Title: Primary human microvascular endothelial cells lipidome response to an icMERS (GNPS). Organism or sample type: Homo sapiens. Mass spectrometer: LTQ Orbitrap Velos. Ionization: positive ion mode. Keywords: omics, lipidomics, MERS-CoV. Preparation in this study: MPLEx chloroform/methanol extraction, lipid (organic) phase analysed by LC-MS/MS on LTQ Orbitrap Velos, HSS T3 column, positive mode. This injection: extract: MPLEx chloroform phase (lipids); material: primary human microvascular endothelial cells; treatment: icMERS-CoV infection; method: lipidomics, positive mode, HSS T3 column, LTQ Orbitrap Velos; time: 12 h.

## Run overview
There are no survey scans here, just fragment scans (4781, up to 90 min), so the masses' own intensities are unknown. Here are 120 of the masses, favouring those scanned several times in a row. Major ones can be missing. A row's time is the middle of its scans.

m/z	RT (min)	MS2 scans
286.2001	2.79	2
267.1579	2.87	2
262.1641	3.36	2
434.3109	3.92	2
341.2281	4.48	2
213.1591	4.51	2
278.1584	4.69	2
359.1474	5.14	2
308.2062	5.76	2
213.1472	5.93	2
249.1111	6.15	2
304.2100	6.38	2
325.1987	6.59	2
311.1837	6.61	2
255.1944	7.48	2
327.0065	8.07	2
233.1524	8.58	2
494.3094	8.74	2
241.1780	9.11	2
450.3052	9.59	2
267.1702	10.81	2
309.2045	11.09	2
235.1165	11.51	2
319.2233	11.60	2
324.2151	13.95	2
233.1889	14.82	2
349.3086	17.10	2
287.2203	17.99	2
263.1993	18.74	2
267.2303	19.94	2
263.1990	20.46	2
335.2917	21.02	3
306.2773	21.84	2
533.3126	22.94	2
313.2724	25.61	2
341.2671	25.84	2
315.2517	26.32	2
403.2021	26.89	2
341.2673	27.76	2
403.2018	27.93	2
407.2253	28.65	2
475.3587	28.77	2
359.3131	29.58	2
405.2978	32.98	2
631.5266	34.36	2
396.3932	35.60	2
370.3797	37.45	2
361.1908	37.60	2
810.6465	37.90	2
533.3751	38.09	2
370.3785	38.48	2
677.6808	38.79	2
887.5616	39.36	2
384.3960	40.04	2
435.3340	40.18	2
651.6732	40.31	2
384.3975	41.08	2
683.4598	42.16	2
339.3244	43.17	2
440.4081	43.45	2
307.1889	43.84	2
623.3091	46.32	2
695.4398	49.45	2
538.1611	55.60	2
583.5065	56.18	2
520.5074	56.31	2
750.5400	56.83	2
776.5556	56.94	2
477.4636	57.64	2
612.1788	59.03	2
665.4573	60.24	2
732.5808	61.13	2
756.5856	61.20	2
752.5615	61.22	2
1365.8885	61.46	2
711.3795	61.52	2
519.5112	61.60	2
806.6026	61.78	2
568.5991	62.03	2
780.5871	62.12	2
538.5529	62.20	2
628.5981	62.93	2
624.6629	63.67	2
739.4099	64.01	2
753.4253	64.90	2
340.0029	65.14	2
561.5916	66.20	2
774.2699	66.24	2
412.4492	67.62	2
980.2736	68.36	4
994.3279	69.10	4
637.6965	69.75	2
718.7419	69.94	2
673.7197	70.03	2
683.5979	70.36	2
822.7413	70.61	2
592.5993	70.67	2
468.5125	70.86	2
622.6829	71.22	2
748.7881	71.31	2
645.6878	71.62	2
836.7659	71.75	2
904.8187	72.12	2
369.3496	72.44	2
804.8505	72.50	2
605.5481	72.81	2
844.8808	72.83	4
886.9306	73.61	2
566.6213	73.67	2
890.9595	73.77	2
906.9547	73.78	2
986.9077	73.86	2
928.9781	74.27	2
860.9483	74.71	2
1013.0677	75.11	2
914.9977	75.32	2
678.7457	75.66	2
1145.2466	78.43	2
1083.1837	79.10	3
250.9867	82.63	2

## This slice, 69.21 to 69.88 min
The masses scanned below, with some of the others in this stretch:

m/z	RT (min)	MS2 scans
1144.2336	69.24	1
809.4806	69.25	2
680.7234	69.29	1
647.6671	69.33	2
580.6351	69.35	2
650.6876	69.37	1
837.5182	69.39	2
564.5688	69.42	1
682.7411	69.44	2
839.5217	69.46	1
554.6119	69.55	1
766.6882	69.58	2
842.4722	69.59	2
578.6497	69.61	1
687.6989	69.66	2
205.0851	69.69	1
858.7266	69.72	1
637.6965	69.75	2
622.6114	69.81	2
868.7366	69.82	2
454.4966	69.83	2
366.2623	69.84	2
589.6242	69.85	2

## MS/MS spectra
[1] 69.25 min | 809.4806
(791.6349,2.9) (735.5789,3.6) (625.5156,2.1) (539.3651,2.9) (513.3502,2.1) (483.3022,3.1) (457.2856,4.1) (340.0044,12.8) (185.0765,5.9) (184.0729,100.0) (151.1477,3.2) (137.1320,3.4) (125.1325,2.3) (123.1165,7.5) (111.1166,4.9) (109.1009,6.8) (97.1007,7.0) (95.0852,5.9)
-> By mass alone: 123.1165 C9H15+, 109.1009 C8H13+, 97.1007 C7H13+, 95.0852 C7H11+. No formula scored well. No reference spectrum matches.

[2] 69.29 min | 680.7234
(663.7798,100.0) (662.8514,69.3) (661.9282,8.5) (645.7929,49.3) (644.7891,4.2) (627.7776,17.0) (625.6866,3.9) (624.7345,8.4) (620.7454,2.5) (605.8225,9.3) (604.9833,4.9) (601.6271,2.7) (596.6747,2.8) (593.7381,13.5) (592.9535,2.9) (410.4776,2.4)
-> Likely inorganic or metal-containing ion.

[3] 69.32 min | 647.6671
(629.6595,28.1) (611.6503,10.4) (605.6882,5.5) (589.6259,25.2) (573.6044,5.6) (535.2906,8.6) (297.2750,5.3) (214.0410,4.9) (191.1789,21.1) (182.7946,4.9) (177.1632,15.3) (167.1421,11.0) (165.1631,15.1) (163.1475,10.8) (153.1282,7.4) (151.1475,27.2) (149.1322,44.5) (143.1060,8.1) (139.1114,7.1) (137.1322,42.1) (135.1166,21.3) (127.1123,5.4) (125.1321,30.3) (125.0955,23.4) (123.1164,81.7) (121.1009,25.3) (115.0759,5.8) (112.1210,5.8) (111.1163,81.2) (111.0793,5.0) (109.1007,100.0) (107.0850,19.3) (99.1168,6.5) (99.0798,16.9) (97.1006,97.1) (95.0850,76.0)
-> Ion C44H87O2+, likely [M+H]+ of C44H86O2; structure open.
Peaks:
- 629.6595 C44H85O+
- 611.6503 C44H83+
- 589.6259 C41H81O+
- 191.1789 C14H23+
- 177.1632 C13H21+
- 167.1421 C11H19O+
- 165.1631 C12H21+
- 163.1475 C12H19+
- 151.1475 C11H19+
- 149.1322 C11H17+
- 143.1060 C8H15O2+
- 139.1114 C9H15O+
- 137.1322 C10H17+
- 135.1166 C10H15+
- 127.1123 C8H15O+
- 125.1321 C9H17+
- 125.0955 C8H13O+
- 123.1164 C9H15+
- 121.1009 C9H13+
- 115.0759 C6H11O2+
- 111.1163 C8H15+
- 111.0793 C7H11O+
- 109.1007 C8H13+
- 107.0850 C8H11+
- 99.1168 C7H15+
- 99.0798 C6H11O+
- 97.1006 C7H13+
- 95.0850 C7H11+

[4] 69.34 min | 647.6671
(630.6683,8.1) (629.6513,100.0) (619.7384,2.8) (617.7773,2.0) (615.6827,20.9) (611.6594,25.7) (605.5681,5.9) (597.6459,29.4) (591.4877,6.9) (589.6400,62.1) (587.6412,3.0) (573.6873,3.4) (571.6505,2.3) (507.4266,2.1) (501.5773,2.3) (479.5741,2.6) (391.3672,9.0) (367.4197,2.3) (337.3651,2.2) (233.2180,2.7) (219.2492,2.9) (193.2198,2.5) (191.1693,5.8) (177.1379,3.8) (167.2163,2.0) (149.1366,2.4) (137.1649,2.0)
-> Ion formula probably C44H87O2+. This scan alone may not settle the call.

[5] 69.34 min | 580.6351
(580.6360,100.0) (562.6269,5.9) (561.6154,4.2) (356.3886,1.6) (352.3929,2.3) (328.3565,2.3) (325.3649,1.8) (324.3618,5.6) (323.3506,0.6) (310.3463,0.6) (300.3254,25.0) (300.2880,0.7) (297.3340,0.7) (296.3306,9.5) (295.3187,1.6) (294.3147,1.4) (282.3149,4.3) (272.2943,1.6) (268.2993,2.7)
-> Ion C39H82NO+, likely [M+H]+ of C39H81NO; structure open. Likely class: Organonitrogen compounds.
Peaks:
- 580.6360 C39H82NO+ (precursor)
- 562.6269 C39H80N+
- 356.3886 C23H50NO+
- 352.3929 C24H50N+
- 328.3565 C21H46NO+
- 324.3618 C22H46N+
- 300.3254 C19H42NO+
- 296.3306 C20H42N+
- 294.3147 C20H40N+
- 282.3149 C19H40N+
- 272.2943 C17H38NO+
- 268.2993 C18H38N+

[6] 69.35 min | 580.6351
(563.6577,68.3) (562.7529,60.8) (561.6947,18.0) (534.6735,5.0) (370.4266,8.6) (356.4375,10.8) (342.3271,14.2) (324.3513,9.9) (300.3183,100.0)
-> The ion is C39H82NO+. This scan alone may not settle the call.

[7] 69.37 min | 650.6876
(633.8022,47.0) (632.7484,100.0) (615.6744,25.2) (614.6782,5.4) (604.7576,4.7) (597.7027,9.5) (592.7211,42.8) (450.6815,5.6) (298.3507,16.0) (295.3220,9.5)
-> Likely inorganic or metal-containing ion.

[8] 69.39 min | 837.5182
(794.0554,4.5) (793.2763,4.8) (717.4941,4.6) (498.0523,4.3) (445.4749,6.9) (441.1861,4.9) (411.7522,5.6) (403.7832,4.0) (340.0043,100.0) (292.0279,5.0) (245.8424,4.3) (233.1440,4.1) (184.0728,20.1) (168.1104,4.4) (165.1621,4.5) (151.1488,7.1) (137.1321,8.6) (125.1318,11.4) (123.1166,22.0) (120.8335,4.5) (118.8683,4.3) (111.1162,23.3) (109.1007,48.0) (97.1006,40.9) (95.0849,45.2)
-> By mass alone: 137.1321 C10H17+, 125.1318 C9H17+, 123.1166 C9H15+, 111.1162 C8H15+, 109.1007 C8H13+, 97.1006 C7H13+, 95.0849 C7H11+. No formula scored well. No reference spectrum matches.

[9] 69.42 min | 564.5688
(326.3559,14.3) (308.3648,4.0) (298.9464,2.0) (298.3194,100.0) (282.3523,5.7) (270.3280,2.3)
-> Ion formula probably C37H74NO2+. This scan alone may not settle the call. Some main peaks are unassigned, so the spectrum may be mixed.

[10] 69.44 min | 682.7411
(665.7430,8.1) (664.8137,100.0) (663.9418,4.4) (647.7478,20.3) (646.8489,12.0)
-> Likely inorganic or metal-containing ion.

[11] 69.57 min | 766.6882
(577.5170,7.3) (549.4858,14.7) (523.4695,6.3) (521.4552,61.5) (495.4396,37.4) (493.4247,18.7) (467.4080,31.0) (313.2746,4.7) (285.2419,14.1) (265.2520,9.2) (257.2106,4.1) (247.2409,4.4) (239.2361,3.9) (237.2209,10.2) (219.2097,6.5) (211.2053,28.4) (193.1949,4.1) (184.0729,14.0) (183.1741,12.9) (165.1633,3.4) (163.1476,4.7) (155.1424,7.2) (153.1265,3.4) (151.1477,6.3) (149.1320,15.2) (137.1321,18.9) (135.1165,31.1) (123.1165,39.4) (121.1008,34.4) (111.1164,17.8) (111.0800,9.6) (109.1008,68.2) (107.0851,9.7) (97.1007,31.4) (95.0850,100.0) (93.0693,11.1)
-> [M+NH4]+ of TG 44:1, C47H88O6 (rule-based lipid annotation). Sum composition; the individual chains are not resolved.
Peaks:
- 577.5170 C37H69O4+
- 549.4858 C35H65O4+
- 523.4695 C33H63O4+
- 521.4552 C33H61O4+
- 495.4396 C31H59O4+
- 493.4247 C31H57O4+
- 467.4080 C29H55O4+
- 285.2419 C17H33O3+
- 265.2520 C18H33O+
- 257.2106 C15H29O3+
- 247.2409 C18H31+
- 237.2209 C16H29O+
- 219.2097 C16H27+
- 211.2053 C14H27O+
- 193.1949 C14H25+
- 183.1741 C12H23O+
- 163.1476 C12H19+
- 155.1424 C10H19O+
- 151.1477 C11H19+
- 149.1320 C11H17+
- 137.1321 C10H17+
- 135.1165 C10H15+
- 123.1165 C9H15+
- 121.1008 C9H13+
- 111.1164 C8H15+
- 111.0800 C7H11O+
- 109.1008 C8H13+
- 107.0851 C8H11+
- 97.1007 C7H13+
- 95.0850 C7H11+
- 93.0693 C7H9+

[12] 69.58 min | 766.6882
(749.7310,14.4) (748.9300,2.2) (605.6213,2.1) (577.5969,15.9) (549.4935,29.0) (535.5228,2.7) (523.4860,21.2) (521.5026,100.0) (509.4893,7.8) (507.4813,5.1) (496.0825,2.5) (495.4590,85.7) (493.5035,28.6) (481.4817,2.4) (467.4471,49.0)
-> The ion is C47H92NO6+.

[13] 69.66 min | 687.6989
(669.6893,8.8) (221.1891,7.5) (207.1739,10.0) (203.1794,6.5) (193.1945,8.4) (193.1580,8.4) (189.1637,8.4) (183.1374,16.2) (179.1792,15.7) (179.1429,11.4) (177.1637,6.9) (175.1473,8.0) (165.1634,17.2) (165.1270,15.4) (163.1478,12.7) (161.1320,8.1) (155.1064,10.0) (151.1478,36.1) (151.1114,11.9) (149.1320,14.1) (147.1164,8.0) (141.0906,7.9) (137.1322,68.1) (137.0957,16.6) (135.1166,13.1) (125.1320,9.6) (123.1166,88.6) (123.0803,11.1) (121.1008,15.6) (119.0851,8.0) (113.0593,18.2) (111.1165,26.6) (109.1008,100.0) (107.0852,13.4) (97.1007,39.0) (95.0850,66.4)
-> Precursor ion composition C47H91O2+; no structure assigned.
Peaks:
- 669.6893 C47H89O+
- 221.1891 C15H25O+
- 207.1739 C14H23O+
- 203.1794 C15H23+
- 193.1945 C14H25+
- 193.1580 C13H21O+
- 189.1637 C14H21+
- 183.1374 C11H19O2+
- 179.1792 C13H23+
- 179.1429 C12H19O+
- 177.1637 C13H21+
- 175.1473 C13H19+
- 165.1634 C12H21+
- 165.1270 C11H17O+
- 163.1478 C12H19+
- 161.1320 C12H17+
- 155.1064 C9H15O2+
- 151.1478 C11H19+
- 151.1114 C10H15O+
- 149.1320 C11H17+
- 147.1164 C11H15+
- 141.0906 C8H13O2+
- 137.1322 C10H17+
- 137.0957 C9H13O+
- 135.1166 C10H15+
- 125.1320 C9H17+
- 123.1166 C9H15+
- 123.0803 C8H11O+
- 121.1008 C9H13+
- 119.0851 C9H11+
- 113.0593 C6H9O2+
- 111.1165 C8H15+
- 109.1008 C8H13+
- 107.0852 C8H11+
- 97.1007 C7H13+
- 95.0850 C7H11+

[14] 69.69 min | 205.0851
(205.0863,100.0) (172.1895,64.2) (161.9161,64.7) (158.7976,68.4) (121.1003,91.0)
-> Ion formula probably C12H13O3+.

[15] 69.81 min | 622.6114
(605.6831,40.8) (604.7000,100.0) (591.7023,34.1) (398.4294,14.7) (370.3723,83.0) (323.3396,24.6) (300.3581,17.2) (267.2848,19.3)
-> Ion formula probably C40H80NO3+.

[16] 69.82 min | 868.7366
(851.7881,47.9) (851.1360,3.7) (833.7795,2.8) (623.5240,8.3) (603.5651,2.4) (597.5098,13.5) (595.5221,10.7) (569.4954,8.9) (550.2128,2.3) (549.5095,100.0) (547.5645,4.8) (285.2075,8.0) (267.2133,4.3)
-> Ion formula probably C55H98NO6+.
Peaks:
- 623.5240 C38H71O6+

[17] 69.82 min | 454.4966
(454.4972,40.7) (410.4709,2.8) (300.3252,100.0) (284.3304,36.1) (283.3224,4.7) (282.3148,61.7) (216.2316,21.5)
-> Ion C30H64NO+, likely [M]+ of C30H64NO; structure open.
Peaks:
- 454.4972 C30H64NO+ (precursor)
- 300.3252 C19H42NO+
- 284.3304 C19H42N+
- 282.3148 C19H40N+
- 216.2316 C13H30NO+

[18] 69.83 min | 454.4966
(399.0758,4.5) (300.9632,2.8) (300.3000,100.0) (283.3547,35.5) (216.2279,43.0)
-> The ion is C30H64NO+. This scan alone may not settle the call. Some main peaks are unassigned, so the spectrum may be mixed.

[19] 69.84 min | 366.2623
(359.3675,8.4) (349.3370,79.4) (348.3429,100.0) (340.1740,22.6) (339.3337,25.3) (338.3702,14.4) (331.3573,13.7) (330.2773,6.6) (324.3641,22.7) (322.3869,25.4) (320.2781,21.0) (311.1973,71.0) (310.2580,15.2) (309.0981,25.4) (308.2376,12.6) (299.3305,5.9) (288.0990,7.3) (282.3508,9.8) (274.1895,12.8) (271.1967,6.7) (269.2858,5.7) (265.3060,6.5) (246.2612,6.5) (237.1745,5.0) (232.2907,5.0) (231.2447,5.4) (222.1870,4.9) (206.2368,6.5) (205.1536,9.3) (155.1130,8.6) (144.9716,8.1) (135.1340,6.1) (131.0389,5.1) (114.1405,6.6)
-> Ion formula probably C21H36NO4+.

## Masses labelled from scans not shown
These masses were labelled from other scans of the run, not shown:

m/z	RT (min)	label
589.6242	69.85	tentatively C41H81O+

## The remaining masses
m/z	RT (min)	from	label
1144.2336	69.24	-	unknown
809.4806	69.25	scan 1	unknown
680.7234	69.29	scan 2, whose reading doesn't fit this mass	unknown
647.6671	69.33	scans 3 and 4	probably C44H86O2 [M+H]+
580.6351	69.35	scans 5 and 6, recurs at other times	probably C39H81NO [M+H]+ (perhaps background, or a peak's tail)
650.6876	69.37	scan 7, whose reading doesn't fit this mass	unknown
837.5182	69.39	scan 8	unknown
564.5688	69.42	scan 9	tentatively C37H74NO2+ (the spectrum may be mixed)
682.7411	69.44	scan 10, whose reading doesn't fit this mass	unknown
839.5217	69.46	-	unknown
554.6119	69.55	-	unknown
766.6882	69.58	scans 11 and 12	TG 44:1, C47H88O6 [M+NH4]+
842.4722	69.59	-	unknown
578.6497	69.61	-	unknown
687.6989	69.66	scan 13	C47H91O2+
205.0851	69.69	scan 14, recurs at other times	tentatively C12H13O3+ (perhaps background, or a peak's tail)
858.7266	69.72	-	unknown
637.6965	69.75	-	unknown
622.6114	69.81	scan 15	tentatively C40H80NO3+
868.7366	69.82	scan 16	tentatively C55H98NO6+
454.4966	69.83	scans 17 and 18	probably C30H64NO [M]+
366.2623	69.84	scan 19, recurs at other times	tentatively C21H36NO4+ (perhaps background, or a peak's tail)